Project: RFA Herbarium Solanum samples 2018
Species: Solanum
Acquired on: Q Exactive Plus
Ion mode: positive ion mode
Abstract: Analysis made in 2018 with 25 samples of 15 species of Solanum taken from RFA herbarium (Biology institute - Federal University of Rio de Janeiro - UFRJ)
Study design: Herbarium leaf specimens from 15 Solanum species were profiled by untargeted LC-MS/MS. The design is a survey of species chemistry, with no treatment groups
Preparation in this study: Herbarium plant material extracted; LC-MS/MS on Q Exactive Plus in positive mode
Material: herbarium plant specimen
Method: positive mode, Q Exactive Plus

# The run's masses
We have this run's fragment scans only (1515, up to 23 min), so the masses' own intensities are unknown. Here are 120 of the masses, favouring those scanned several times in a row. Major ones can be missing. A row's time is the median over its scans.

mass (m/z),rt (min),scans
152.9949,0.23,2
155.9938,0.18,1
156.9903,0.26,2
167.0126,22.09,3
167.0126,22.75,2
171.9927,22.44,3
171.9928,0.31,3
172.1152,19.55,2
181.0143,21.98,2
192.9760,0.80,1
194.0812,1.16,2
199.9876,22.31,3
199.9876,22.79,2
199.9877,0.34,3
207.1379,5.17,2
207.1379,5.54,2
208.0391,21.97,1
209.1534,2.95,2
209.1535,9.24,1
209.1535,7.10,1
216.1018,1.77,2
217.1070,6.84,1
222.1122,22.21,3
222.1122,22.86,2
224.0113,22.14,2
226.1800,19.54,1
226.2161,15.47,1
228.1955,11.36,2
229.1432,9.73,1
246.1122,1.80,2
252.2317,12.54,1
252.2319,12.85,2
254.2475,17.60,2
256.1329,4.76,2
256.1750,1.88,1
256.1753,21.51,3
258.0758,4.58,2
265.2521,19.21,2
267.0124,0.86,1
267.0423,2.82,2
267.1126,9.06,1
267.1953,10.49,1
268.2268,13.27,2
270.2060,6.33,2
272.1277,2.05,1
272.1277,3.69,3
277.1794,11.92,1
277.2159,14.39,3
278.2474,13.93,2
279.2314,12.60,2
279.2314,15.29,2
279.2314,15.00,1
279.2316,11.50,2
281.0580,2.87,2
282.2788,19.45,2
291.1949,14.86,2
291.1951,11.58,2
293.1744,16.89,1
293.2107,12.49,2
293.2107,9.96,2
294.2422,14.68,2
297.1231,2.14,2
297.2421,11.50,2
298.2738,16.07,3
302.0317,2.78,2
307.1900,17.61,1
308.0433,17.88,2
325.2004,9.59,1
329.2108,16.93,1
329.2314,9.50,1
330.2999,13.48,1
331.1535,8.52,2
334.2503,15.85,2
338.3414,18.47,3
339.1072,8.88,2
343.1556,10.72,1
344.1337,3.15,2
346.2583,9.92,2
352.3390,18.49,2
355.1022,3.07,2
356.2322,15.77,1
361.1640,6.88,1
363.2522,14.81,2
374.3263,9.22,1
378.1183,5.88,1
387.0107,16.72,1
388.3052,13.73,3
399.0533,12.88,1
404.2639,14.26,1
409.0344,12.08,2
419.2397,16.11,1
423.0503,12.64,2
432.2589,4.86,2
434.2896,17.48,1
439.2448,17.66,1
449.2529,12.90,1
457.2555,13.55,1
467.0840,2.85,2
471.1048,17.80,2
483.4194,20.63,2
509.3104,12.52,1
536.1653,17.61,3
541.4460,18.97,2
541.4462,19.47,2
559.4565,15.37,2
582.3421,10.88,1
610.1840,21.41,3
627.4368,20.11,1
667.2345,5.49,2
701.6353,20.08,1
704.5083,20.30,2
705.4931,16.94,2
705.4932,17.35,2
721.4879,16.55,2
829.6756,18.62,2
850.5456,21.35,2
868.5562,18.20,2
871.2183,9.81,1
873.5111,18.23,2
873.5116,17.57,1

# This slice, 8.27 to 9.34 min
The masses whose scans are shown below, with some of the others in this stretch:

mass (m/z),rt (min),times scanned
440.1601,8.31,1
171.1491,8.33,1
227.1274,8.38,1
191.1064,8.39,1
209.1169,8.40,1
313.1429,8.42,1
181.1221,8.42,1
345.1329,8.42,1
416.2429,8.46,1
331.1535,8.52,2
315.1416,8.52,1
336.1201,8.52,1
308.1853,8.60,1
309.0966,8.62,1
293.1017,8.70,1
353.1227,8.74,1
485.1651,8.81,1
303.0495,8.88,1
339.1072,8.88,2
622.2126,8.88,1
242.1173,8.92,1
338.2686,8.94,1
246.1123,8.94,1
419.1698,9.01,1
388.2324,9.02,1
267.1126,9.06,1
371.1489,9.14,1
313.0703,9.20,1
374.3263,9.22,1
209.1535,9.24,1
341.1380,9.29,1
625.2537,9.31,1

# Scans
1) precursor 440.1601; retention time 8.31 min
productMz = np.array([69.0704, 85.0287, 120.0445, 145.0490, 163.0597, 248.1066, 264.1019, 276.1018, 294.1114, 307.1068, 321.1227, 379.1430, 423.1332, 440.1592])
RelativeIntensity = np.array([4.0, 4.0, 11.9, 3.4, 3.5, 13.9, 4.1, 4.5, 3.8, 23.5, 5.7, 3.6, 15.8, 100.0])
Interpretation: C26H22N3O4+; most likely C26H21N3O4 as [M+H]+. No structure assigned. Confidence 0.82.
Annotated peaks:
  69.0704 C5H9+
  85.0287 C4H5O2+
  120.0445 C7H6NO+
  145.0490 C6H9O4+
  248.1066 C17H14NO+ (C9H8N2O3 lost)
  264.1019 C17H14NO2+ (C9H8N2O2 lost)
  276.1018 C18H14NO2+ (C8H8N2O2 lost)
  294.1114 C18H16NO3+ (C8H6N2O lost)
  307.1068 C18H15N2O3+ (C8H7NO lost)
  321.1227 C19H17N2O3+ (C7H5NO lost)
  379.1430 C25H19N2O2+ (CH3NO2 lost)
  423.1332 C26H19N2O4+ (NH3 lost)
  440.1592 C26H22N3O4+ precursor

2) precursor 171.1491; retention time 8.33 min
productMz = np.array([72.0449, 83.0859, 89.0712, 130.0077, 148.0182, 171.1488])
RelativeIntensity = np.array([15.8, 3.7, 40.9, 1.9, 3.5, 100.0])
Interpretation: C9H19N2O+; most likely C9H18N2O as [M+H]+. No structure assigned. Confidence 0.93.
Annotated peaks:
  72.0449 C3H6NO+ (C6H13N lost)
  83.0859 C6H11+ (C3H8N2O lost)
  89.0712 C3H9N2O+ (C6H10 lost)
  171.1488 C9H19N2O+ precursor
Structure candidates for C9H18N2O [M+H]+, most likely first:
  3-Cyclohexyl-1,1-dimethylurea, CN(C)C(=O)NC1CCCCC1, p=50%
  other, p=50%

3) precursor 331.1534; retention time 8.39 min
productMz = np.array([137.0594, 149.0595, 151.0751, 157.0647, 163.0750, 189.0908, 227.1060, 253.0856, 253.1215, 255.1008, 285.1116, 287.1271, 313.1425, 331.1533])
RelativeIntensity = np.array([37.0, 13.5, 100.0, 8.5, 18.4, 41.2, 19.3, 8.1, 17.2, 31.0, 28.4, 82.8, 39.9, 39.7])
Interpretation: Ion formula C19H23O5+; adduct and structure open. Confidence 1.00.
Annotated peaks:
  137.0594 C8H9O2+ (C11H14O3 lost)
  149.0595 C9H9O2+ (C10H14O3 lost)
  151.0751 C9H11O2+ (C10H12O3 lost)
  157.0647 C11H9O+ (C8H14O4 lost)
  163.0750 C10H11O2+ (C9H12O3 lost)
  189.0908 C12H13O2+ (C7H10O3 lost)
  227.1060 C15H15O2+ (C4H8O3 lost)
  253.0856 C16H13O3+
  253.1215 C17H17O2+ (C2H6O3 lost)
  255.1008 C16H15O3+ (C3H8O2 lost)
  285.1116 C17H17O4+ (C2H6O lost)
  287.1271 C17H19O4+ (C2H4O lost)
  313.1425 C19H21O4+ (H2O lost)
  331.1533 C19H23O5+ precursor
Structure candidates for C19H22O5 [M+H]+, most likely first:
  Tetrahydrosappanone A Trimethyl Ether, COc1ccc2c(c1)OCC(Cc1ccc(OC)c(OC)c1)C2O, p=8%
  COc1cc(C2Cc3cc(CCCO)cc(OC)c3O2)ccc1O (in silico), p=7%
  Fragransol B, COc1cc(C2Oc3c(OC)cc(CCO)cc3C2C)ccc1O, p=4%
  other, p=81%

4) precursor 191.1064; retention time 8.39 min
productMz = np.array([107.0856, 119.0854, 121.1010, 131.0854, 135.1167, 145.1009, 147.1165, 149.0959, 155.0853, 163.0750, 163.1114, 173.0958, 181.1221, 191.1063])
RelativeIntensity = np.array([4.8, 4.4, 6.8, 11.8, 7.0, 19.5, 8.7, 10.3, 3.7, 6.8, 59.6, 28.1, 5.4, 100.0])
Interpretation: Ion formula C12H15O2+; adduct and structure open. Confidence 1.00.
Annotated peaks:
  107.0856 C8H11+ (C4H4O2 lost)
  119.0854 C9H11+ (C3H4O2 lost)
  121.1010 C9H13+ (C3H2O2 lost)
  131.0854 C10H11+ (C2H4O2 lost)
  135.1167 C10H15+ (C2O2 lost)
  145.1009 C11H13+ (CH2O2 lost)
  147.1165 C11H15+ (CO2 lost)
  149.0959 C10H13O+ (C2H2O lost)
  155.0853 C12H11+ (2 H2O lost)
  163.0750 C10H11O2+ (C2H4 lost)
  163.1114 C11H15O+ (CO lost)
  173.0958 C12H13O+ (H2O lost)
  191.1063 C12H15O2+ precursor

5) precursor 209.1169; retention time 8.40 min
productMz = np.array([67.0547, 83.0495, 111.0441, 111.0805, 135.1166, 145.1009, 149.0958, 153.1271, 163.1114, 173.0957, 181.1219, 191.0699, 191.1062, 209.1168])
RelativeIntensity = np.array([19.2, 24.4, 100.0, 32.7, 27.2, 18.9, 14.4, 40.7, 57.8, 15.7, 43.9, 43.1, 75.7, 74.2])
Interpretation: Ion formula C12H17O3+; adduct and structure open. Confidence 1.00.
Annotated peaks:
  67.0547 C5H7+ (C7H10O3 lost)
  83.0495 C5H7O+ (C7H10O2 lost)
  111.0441 C6H7O2+ (C6H10O lost)
  111.0805 C7H11O+ (C5H6O2 lost)
  135.1166 C10H15+ (C2H2O3 lost)
  145.1009 C11H13+ (CH2O2 + H2O lost)
  149.0958 C10H13O+ (C2H4O2 lost)
  153.1271 C10H17O+ (C2O2 lost)
  163.1114 C11H15O+ (CH2O2 lost)
  173.0957 C12H13O+ (2 H2O lost)
  181.1219 C11H17O2+ (CO lost)
  191.1062 C12H15O2+ (H2O lost)
  209.1168 C12H17O3+ precursor

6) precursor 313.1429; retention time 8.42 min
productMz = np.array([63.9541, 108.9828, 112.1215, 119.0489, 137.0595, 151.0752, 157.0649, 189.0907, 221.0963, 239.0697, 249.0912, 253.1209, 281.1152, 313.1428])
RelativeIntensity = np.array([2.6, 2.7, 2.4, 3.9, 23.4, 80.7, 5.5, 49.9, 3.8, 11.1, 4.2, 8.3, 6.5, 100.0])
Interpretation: Ion formula C19H21O4+; adduct and structure open. Confidence 1.00.
Annotated peaks:
  119.0489 C8H7O+ (C11H14O3 lost)
  137.0595 C8H9O2+ (C11H12O2 lost)
  151.0752 C9H11O2+ (C10H10O2 lost)
  157.0649 C11H9O+ (C8H12O3 lost)
  189.0907 C12H13O2+ (C7H8O2 lost)
  221.0963 C16H13O+ (C3H8O3 lost)
  239.0697 C15H11O3+ (C4H10O lost)
  249.0912 C17H13O2+
  313.1428 C19H21O4+ precursor

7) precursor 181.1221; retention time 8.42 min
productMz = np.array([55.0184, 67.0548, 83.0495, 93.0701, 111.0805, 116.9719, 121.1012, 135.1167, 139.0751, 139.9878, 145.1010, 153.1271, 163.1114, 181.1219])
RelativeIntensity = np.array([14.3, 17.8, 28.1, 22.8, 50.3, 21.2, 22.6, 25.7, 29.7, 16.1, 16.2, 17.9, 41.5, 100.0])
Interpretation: Ion formula C11H17O2+; adduct and structure open. Confidence 1.00.
Annotated peaks:
  55.0184 C3H3O+ (C8H14O lost)
  67.0548 C5H7+ (C6H10O2 lost)
  83.0495 C5H7O+ (C6H10O lost)
  93.0701 C7H9+ (C4H8O2 lost)
  111.0805 C7H11O+ (C4H6O lost)
  121.1012 C9H13+ (C2H4O2 lost)
  135.1167 C10H15+ (CH2O2 lost)
  139.0751 C8H11O2+ (C3H6 lost)
  145.1010 C11H13+ (2 H2O lost)
  153.1271 C10H17O+ (CO lost)
  163.1114 C11H15O+ (H2O lost)
  181.1219 C11H17O2+ precursor

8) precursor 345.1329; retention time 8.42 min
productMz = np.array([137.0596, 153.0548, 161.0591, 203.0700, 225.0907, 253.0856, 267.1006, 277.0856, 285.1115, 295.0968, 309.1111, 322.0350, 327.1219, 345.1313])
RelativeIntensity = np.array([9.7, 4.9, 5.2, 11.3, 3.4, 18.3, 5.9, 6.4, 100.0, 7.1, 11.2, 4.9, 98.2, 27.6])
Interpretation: C19H21O6+; most likely C19H20O6 as [M+H]+. No structure assigned. Confidence 0.76.
Annotated peaks:
  137.0596 C8H9O2+
  153.0548 C8H9O3+ (C11H12O3 lost)
  161.0591 C10H9O2+ (C9H12O4 lost)
  203.0700 C12H11O3+ (C7H10O3 lost)
  253.0856 C16H13O3+ (C3H8O3 lost)
  267.1006 C17H15O3+ (C2H6O3 lost)
  277.0856 C18H13O3+
  285.1115 C17H17O4+ (C2H4O2 lost)
  295.0968 C18H15O4+
  309.1111 C19H17O4+ (2 H2O lost)
  327.1219 C19H19O5+ (H2O lost)
  345.1313 C19H21O6+ precursor

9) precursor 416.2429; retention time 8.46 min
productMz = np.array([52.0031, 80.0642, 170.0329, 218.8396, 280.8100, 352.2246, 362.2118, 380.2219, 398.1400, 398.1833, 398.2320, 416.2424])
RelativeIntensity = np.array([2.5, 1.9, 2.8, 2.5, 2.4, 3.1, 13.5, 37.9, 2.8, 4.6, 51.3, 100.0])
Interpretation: C24H34NO5+; most likely C24H33NO5 as [M+H]+. No structure assigned. Confidence 0.84.
Annotated peaks:
  362.2118 C24H28NO2+ (3 H2O lost)
  380.2219 C24H30NO3+ (2 H2O lost)
  398.2320 C24H32NO4+ (H2O lost)
  416.2424 C24H34NO5+ precursor
Structure candidates for C24H33NO5 [M+H]+, most likely first:
  CC12CCC(O)CC1CCC1C2C(=O)C(O)C2(C)C(c3ccc(=O)[nH]c3)CCC12O, p=10%
  CC12CCC3C(CCC4(O)CC(O)CCC34C=O)C1(O)CCC2c1ccc(=O)[nH]c1, p=4%
  other, p=86%

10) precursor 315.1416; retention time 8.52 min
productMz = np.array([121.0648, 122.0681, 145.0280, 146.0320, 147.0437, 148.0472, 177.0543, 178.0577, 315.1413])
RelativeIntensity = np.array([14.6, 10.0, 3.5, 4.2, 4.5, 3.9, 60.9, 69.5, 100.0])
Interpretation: Tentative composition C18H20NO4+. The selected precursor is its M+1 isotope peak.

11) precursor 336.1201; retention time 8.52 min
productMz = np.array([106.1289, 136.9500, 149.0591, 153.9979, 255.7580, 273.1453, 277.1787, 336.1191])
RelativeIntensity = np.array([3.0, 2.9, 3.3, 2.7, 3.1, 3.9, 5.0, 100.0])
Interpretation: Ion formula C18H19NNaO4+; adduct and structure open. Another ion of the same compound would help confirm this.

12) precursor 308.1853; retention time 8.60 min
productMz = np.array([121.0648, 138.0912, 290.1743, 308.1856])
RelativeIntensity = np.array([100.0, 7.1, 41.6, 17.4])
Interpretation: C17H26NO4+; most likely C17H25NO4 as [M+H]+. No structure assigned. Confidence 0.99.
Annotated peaks:
  121.0648 C8H9O+ (C9H17NO3 lost)
  138.0912 C8H12NO+ (C9H14O3 lost)
  290.1743 C17H24NO3+ (H2O lost)
  308.1856 C17H26NO4+ precursor
Structure candidates for C17H25NO4 [M+H]+, most likely first:
  O=C(O)CCCCCCCC(=O)NCCc1ccc(O)cc1 (in silico), p=16%
  other, p=84%

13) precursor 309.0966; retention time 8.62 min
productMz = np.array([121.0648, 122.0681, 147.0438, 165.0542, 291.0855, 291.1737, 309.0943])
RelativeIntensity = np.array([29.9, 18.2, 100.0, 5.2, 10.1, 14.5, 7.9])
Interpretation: Ion formula C15H17O7+; adduct and structure open. Confidence 0.99.
Annotated peaks:
  121.0648 C8H9O+ (C7H8O6 lost)
  147.0438 C9H7O2+ (C6H10O5 lost)
  165.0542 C9H9O3+ (C6H8O4 lost)
  291.0855 C15H15O6+ (H2O lost)
  309.0943 C15H17O7+ precursor

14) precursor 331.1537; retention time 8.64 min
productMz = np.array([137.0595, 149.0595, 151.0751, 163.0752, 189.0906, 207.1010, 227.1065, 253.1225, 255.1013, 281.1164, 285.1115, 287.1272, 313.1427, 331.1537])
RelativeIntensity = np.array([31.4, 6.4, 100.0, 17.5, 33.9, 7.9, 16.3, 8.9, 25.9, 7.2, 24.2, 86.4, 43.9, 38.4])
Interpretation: Ion formula C19H23O5+; adduct and structure open. Confidence 1.00.
Annotated peaks:
  137.0595 C8H9O2+ (C11H14O3 lost)
  149.0595 C9H9O2+ (C10H14O3 lost)
  151.0751 C9H11O2+ (C10H12O3 lost)
  163.0752 C10H11O2+ (C9H12O3 lost)
  189.0906 C12H13O2+ (C7H10O3 lost)
  207.1010 C12H15O3+ (C7H8O2 lost)
  227.1065 C15H15O2+ (C4H8O3 lost)
  253.1225 C17H17O2+ (C2H6O3 lost)
  255.1013 C16H15O3+ (C3H8O2 lost)
  281.1164 C18H17O3+
  285.1115 C17H17O4+ (C2H6O lost)
  287.1272 C17H19O4+ (C2H4O lost)
  313.1427 C19H21O4+ (H2O lost)
  331.1537 C19H23O5+ precursor
Structure candidates for C19H22O5 [M+H]+, most likely first:
  Tetrahydrosappanone A Trimethyl Ether, COc1ccc2c(c1)OCC(Cc1ccc(OC)c(OC)c1)C2O, p=8%
  COc1cc(C2Cc3cc(CCCO)cc(OC)c3O2)ccc1O (in silico), p=7%
  Fragransol B, COc1cc(C2Oc3c(OC)cc(CCO)cc3C2C)ccc1O, p=4%
  other, p=81%

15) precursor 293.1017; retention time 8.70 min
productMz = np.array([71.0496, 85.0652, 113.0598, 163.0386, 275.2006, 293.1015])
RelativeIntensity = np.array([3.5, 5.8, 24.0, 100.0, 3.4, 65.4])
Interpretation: Ion formula C15H17O6+; adduct and structure open. Confidence 0.94.
Annotated peaks:
  85.0652 C5H9O+
  113.0598 C6H9O2+ (C9H8O4 lost)
  163.0386 C9H7O3+ (C6H10O3 lost)
  293.1015 C15H17O6+ precursor
Structure candidates for C15H18O7 [M+H-H2O]+, most likely first:
  CC1OCC(O)C(O)C1OC(=O)C=Cc1ccc(O)c(O)c1, p=12%
  other, p=88%

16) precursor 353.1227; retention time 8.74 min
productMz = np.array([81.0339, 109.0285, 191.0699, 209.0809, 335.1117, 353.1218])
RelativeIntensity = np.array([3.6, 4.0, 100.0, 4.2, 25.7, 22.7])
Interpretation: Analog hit: Glucopyranose, 1-O-[(2E)-3-(2-hydroxyphenyl)-1-oxo-2-propen-1-yl]- | O=C(C=Cc1ccccc1O)OC1OC(CO)C(O)C(O)C1O | [M+H-H2O]+ | delta +44.0262 | +C2H4O. 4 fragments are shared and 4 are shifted. That gives C17H21O8+. The link is tentative.
Annotated peaks:
  81.0339 C5H5O+
  109.0285 C6H5O2+
  191.0699 C11H11O3+ (C6H10O5 lost)
  209.0809 C11H13O4+ (C6H8O4 lost)
  335.1117 C17H19O7+ (H2O lost)
  353.1218 C17H21O8+ precursor

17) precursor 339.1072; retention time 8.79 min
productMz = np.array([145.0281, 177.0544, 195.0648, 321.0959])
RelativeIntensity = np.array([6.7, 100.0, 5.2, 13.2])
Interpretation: Level 3: related to the [M+H-H2O]+ ion of Glucopyranose, 1-O-[(2E)-3-(2-hydroxyphenyl)-1-oxo-2-propen-1-yl]-, O=C(C=Cc1ccccc1O)OC1OC(CO)C(O)C(O)C1O, with +CH2O (+30.0106 Da). 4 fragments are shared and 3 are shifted. That gives C16H19O8+. Treat the relationship as a lead only.
Annotated peaks:
  177.0544 C10H9O3+ (C6H10O5 lost)
  195.0648 C10H11O4+ (C6H8O4 lost)
  321.0959 C16H17O7+ (H2O lost)

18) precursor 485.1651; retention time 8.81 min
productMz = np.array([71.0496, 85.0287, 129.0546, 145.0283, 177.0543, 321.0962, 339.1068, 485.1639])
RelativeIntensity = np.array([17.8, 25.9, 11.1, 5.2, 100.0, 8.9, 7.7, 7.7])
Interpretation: Ion formula C22H29O12+; adduct and structure open. Confidence 1.00.
Annotated peaks:
  71.0496 C4H7O+
  85.0287 C4H5O2+
  129.0546 C6H9O3+
  145.0283 C9H5O2+
  177.0543 C10H9O3+
  321.0962 C16H17O7+ (C6H12O5 lost)
  339.1068 C16H19O8+ (C6H10O4 lost)
  485.1639 C22H29O12+ precursor

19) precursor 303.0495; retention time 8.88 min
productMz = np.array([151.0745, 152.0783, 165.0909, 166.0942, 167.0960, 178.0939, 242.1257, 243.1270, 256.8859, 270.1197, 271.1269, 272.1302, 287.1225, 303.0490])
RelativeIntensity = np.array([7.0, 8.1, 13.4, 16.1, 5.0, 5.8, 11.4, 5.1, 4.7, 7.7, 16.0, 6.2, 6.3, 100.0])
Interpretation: No confident formula. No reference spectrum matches.

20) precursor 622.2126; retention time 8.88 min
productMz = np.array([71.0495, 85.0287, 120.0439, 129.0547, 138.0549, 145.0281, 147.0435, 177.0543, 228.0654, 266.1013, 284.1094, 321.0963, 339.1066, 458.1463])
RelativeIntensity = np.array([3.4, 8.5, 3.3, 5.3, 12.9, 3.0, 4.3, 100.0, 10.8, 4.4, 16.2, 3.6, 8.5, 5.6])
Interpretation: C29H36NO14+; most likely C29H32O14 as [M+NH4]+. No structure assigned. Confidence 0.79.
Annotated peaks:
  85.0287 C4H5O2+
  129.0547 C6H9O3+
  147.0435 C9H7O2+
  177.0543 C10H9O3+
  228.0654 C13H10NO3+
  266.1013 C13H16NO5+
  339.1066 C16H19O8+

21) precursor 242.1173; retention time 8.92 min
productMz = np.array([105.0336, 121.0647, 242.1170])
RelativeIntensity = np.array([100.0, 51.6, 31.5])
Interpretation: Ion formula C15H16NO2+; adduct and structure open. Confidence 1.00.
Annotated peaks:
  105.0336 C7H5O+ (C8H11NO lost)
  121.0647 C8H9O+ (C7H7NO lost)
  242.1170 C15H16NO2+ precursor

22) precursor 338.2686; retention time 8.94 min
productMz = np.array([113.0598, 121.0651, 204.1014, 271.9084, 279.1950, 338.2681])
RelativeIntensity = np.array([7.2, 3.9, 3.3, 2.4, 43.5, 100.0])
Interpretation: Ion formula C20H36NO3+; adduct and structure open. Confidence 0.99.
Annotated peaks:
  113.0598 C6H9O2+
  121.0651 C8H9O+
  279.1950 C17H27O3+ (C3H9N lost)
  338.2681 C20H36NO3+ precursor

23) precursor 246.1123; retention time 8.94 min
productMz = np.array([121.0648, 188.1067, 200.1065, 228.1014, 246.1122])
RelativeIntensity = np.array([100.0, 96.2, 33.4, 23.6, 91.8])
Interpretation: Ion formula C14H16NO3+; adduct and structure open. Confidence 1.00.
Annotated peaks:
  121.0648 C8H9O+ (C6H7NO2 lost)
  188.1067 C12H14NO+ (C2H2O2 lost)
  200.1065 C13H14NO+ (CH2O2 lost)
  228.1014 C14H14NO2+ (H2O lost)
  246.1122 C14H16NO3+ precursor

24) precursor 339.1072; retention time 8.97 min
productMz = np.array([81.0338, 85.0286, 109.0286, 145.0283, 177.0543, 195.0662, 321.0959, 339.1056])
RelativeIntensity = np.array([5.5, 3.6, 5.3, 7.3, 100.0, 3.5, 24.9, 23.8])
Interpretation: Level 3: related to the [M+H-H2O]+ ion of Glucopyranose, 1-O-[(2E)-3-(2-hydroxyphenyl)-1-oxo-2-propen-1-yl]-, O=C(C=Cc1ccccc1O)OC1OC(CO)C(O)C(O)C1O, with +CH2O (+30.0106 Da). (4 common, 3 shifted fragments) Ion formula C16H19O8+. Treat the relationship as a lead only.
Annotated peaks:
  81.0338 C5H5O+
  85.0286 C4H5O2+
  109.0286 C6H5O2+
  177.0543 C10H9O3+ (C6H10O5 lost)
  321.0959 C16H17O7+ (H2O lost)
  339.1056 C16H19O8+ precursor

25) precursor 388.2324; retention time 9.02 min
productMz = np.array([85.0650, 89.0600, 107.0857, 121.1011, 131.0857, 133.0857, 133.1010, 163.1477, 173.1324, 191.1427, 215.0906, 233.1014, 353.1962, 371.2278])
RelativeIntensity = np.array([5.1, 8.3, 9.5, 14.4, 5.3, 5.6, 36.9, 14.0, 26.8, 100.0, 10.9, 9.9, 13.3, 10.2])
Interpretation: C19H34NO7+; most likely C19H30O7 as [M+NH4]+. No structure assigned. Confidence 0.93.
Annotated peaks:
  85.0650 C5H9O+
  89.0600 C4H9O2+
  107.0857 C8H11+
  121.1011 C9H13+
  131.0857 C10H11+
  133.0857 C6H13O3+
  133.1010 C10H13+
  163.1477 C12H19+
  173.1324 C13H17+
  191.1427 C13H19O+ (C6H15NO6 lost)
  215.0906 C10H15O5+ (C9H19NO2 lost)
  233.1014 C10H17O6+ (C9H17NO lost)
  353.1962 C19H29O6+ (H2O + NH3 lost)
Structure candidates for C19H30O7 [M+NH4]+, most likely first:
  CC(=O)C=CC1C(C)=CC(OC2OC(CO)C(O)C(O)C2O)CC1(C)C, p=16%
  other, p=84%

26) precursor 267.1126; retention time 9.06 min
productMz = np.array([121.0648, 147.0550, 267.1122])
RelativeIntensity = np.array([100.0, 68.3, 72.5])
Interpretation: C16H15N2O2+; most likely C16H14N2O2 as [M+H]+. No structure assigned. Confidence 0.89.
Annotated peaks:
  121.0648 C8H9O+ (C8H6N2O lost)
  147.0550 C8H7N2O+ (C8H8O lost)
  267.1122 C16H15N2O2+ precursor
Structure candidates for C16H14N2O2 [M+H]+, most likely first:
  O=c1c2ccccc2ncn1CCc1ccc(O)cc1 (in silico), p=14%
  3-[2-(4-hydroxyphenyl)ethylimino]-1H-indol-2-one, O=C1Nc2ccccc2C1=NCCc1ccc(O)cc1, p=6%
  4-(2-quinazolin-4-yloxyethyl)phenol, Oc1ccc(CCOc2ncnc3ccccc23)cc1, p=4%
  other, p=76%

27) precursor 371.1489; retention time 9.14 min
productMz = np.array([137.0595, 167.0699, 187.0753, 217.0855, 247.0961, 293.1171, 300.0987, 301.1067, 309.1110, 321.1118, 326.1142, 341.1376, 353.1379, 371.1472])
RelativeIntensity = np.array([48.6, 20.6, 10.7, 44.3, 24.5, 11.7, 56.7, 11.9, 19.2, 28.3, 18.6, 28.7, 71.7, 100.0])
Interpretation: Ion formula C21H23O6+; adduct and structure open. Confidence 0.99.
Annotated peaks:
  137.0595 C8H9O2+
  167.0699 C9H11O3+
  187.0753 C12H11O2+ (C9H12O4 lost)
  217.0855 C13H13O3+ (C8H10O3 lost)
  247.0961 C14H15O4+ (C7H8O2 lost)
  293.1171 C19H17O3+ (C2H6O3 lost)
  300.0987 C17H16O5+•
  301.1067 C17H17O5+ (C4H6O lost)
  309.1110 C19H17O4+ (C2H6O2 lost)
  321.1118 C20H17O4+
  326.1142 C19H18O5+•
  341.1376 C20H21O5+ (CH2O lost)
  353.1379 C21H21O5+ (H2O lost)
  371.1472 C21H23O6+ precursor

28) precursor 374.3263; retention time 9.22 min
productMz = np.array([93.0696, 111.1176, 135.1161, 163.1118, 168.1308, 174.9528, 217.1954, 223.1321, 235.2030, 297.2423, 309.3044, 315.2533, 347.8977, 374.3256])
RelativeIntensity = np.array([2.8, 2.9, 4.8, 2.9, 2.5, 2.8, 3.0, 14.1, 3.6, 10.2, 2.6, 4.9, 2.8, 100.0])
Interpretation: Neutral losses: C3H9N to 315.2533. Low-mass fragments fit 163.1118 C11H15O+, 93.0696 C7H9+. No confident formula. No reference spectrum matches.

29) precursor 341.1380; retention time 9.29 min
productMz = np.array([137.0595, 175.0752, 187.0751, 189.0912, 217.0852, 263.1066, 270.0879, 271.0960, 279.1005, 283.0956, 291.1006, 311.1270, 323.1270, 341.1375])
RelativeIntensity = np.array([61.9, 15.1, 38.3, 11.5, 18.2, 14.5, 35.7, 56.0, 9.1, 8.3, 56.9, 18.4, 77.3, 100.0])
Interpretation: Ion formula C20H21O5+; adduct and structure open. Confidence 1.00.
Annotated peaks:
  137.0595 C8H9O2+
  175.0752 C11H11O2+ (C9H10O3 lost)
  187.0751 C12H11O2+ (C8H10O3 lost)
  189.0912 C12H13O2+ (C8H8O3 lost)
  217.0852 C13H13O3+ (C7H8O2 lost)
  263.1066 C18H15O2+ (C2H6O3 lost)
  270.0879 C16H14O4+•
  271.0960 C16H15O4+ (C4H6O lost)
  279.1005 C18H15O3+ (C2H6O2 lost)
  283.0956 C17H15O4+ (C3H6O lost)
  291.1006 C19H15O3+
  311.1270 C19H19O4+ (CH2O lost)
  323.1270 C20H19O4+ (H2O lost)
  341.1375 C20H21O5+ precursor

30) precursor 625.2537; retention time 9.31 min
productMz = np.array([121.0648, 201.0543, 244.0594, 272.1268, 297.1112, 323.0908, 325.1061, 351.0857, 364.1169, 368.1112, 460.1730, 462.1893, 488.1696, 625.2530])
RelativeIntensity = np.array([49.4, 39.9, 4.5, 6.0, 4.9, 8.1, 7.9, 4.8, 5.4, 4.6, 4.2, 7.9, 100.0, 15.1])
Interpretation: C36H37N2O8+; most likely C36H36N2O8 as [M+H]+. No structure assigned. Confidence 0.98.
Annotated peaks:
  121.0648 C8H9O+
  201.0543 C12H9O3+
  244.0594 C13H10NO4+
  297.1112 C18H17O4+
  323.0908 C19H15O5+
  325.1061 C19H17O5+
  351.0857 C20H15O6+
  364.1169 C21H18NO5+
  488.1696 C28H26NO7+ (C8H11NO lost)
  625.2530 C36H37N2O8+ precursor
Structure candidates for C36H36N2O8 [M+H]+, most likely first:
  Cannabisin D, COc1cc(C2c3cc(O)c(OC)cc3C=C(C(=O)NCCc3ccc(O)cc3)C2C(=O)NCCc2ccc(O)cc2)ccc1O, p=10%
  Grossamide or its isomer, COc1cc(C2Oc3c(OC)cc(C=CC(=O)NCCc4ccc(O)cc4)cc3C2C(=O)NCCc2ccc(O)cc2)ccc1O, p=9%
  Heliotropamide, COc1cc(C=C2C(=O)N(CCc3ccc(O)cc3)C(c3ccc(O)c(OC)c3)C2C(=O)NCCc2ccc(O)cc2)ccc1O, p=5%
  COc1cc(C=C(C(=O)NCCc2ccc(O)cc2)C(=Cc2ccc(O)c(OC)c2)C(=O)NCCc2ccc(O)cc2)ccc1O, p=5%
  COc1cc(C2c3cc(O)c(OC)cc3C(=CC(=O)NCCc3ccc(O)cc3)C2C(=O)NCCc2ccc(O)cc2)ccc1O, p=5%
  other, p=66%

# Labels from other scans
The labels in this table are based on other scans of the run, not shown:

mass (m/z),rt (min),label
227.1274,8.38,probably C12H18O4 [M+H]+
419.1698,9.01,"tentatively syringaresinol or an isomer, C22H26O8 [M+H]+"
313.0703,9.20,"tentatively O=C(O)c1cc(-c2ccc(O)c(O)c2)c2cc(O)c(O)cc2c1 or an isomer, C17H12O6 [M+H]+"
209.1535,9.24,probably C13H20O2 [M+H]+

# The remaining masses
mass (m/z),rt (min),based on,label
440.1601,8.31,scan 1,probably C26H21N3O4 [M+H]+
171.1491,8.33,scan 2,probably C9H18N2O [M+H]+
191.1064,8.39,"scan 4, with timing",probably [M+H-2H2O]+ of the molecule that gives 227.1274 (C12H18O4)
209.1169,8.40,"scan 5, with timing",probably [M+H-H2O]+ of the molecule that gives 227.1274 (C12H18O4)
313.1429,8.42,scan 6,C19H21O4+
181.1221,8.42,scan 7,C11H17O2+
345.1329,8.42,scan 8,probably C19H20O6 [M+H]+
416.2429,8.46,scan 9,probably C24H33NO5 [M+H]+
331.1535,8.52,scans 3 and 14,C19H23O5+
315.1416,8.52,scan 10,perhaps an isotope peak of C18H20NO4+
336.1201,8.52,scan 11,probably C18H19NNaO4+
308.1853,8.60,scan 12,probably C17H25NO4 [M+H]+
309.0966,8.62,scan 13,C15H17O7+
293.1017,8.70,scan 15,C15H17O6+
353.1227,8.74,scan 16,C17H21O8+
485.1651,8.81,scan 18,C22H29O12+
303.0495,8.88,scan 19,no label
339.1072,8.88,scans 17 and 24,C16H19O8+
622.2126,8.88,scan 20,probably C29H32O14 [M+NH4]+
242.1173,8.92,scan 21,C15H16NO2+
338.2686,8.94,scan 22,C20H36NO3+
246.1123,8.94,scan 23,C14H16NO3+
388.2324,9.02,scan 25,probably C19H30O7 [M+NH4]+
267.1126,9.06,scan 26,probably C16H14N2O2 [M+H]+
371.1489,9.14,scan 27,C21H23O6+
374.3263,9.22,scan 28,no label
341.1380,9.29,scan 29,C20H21O5+
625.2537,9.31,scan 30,probably C36H36N2O8 [M+H]+

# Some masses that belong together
- At 8.38 min, 3 masses probably come from one molecule, C12H18O4: 227.1274 [M+H]+, 209.1169 [M+H-H2O]+ and 191.1064 [M+H-2H2O]+.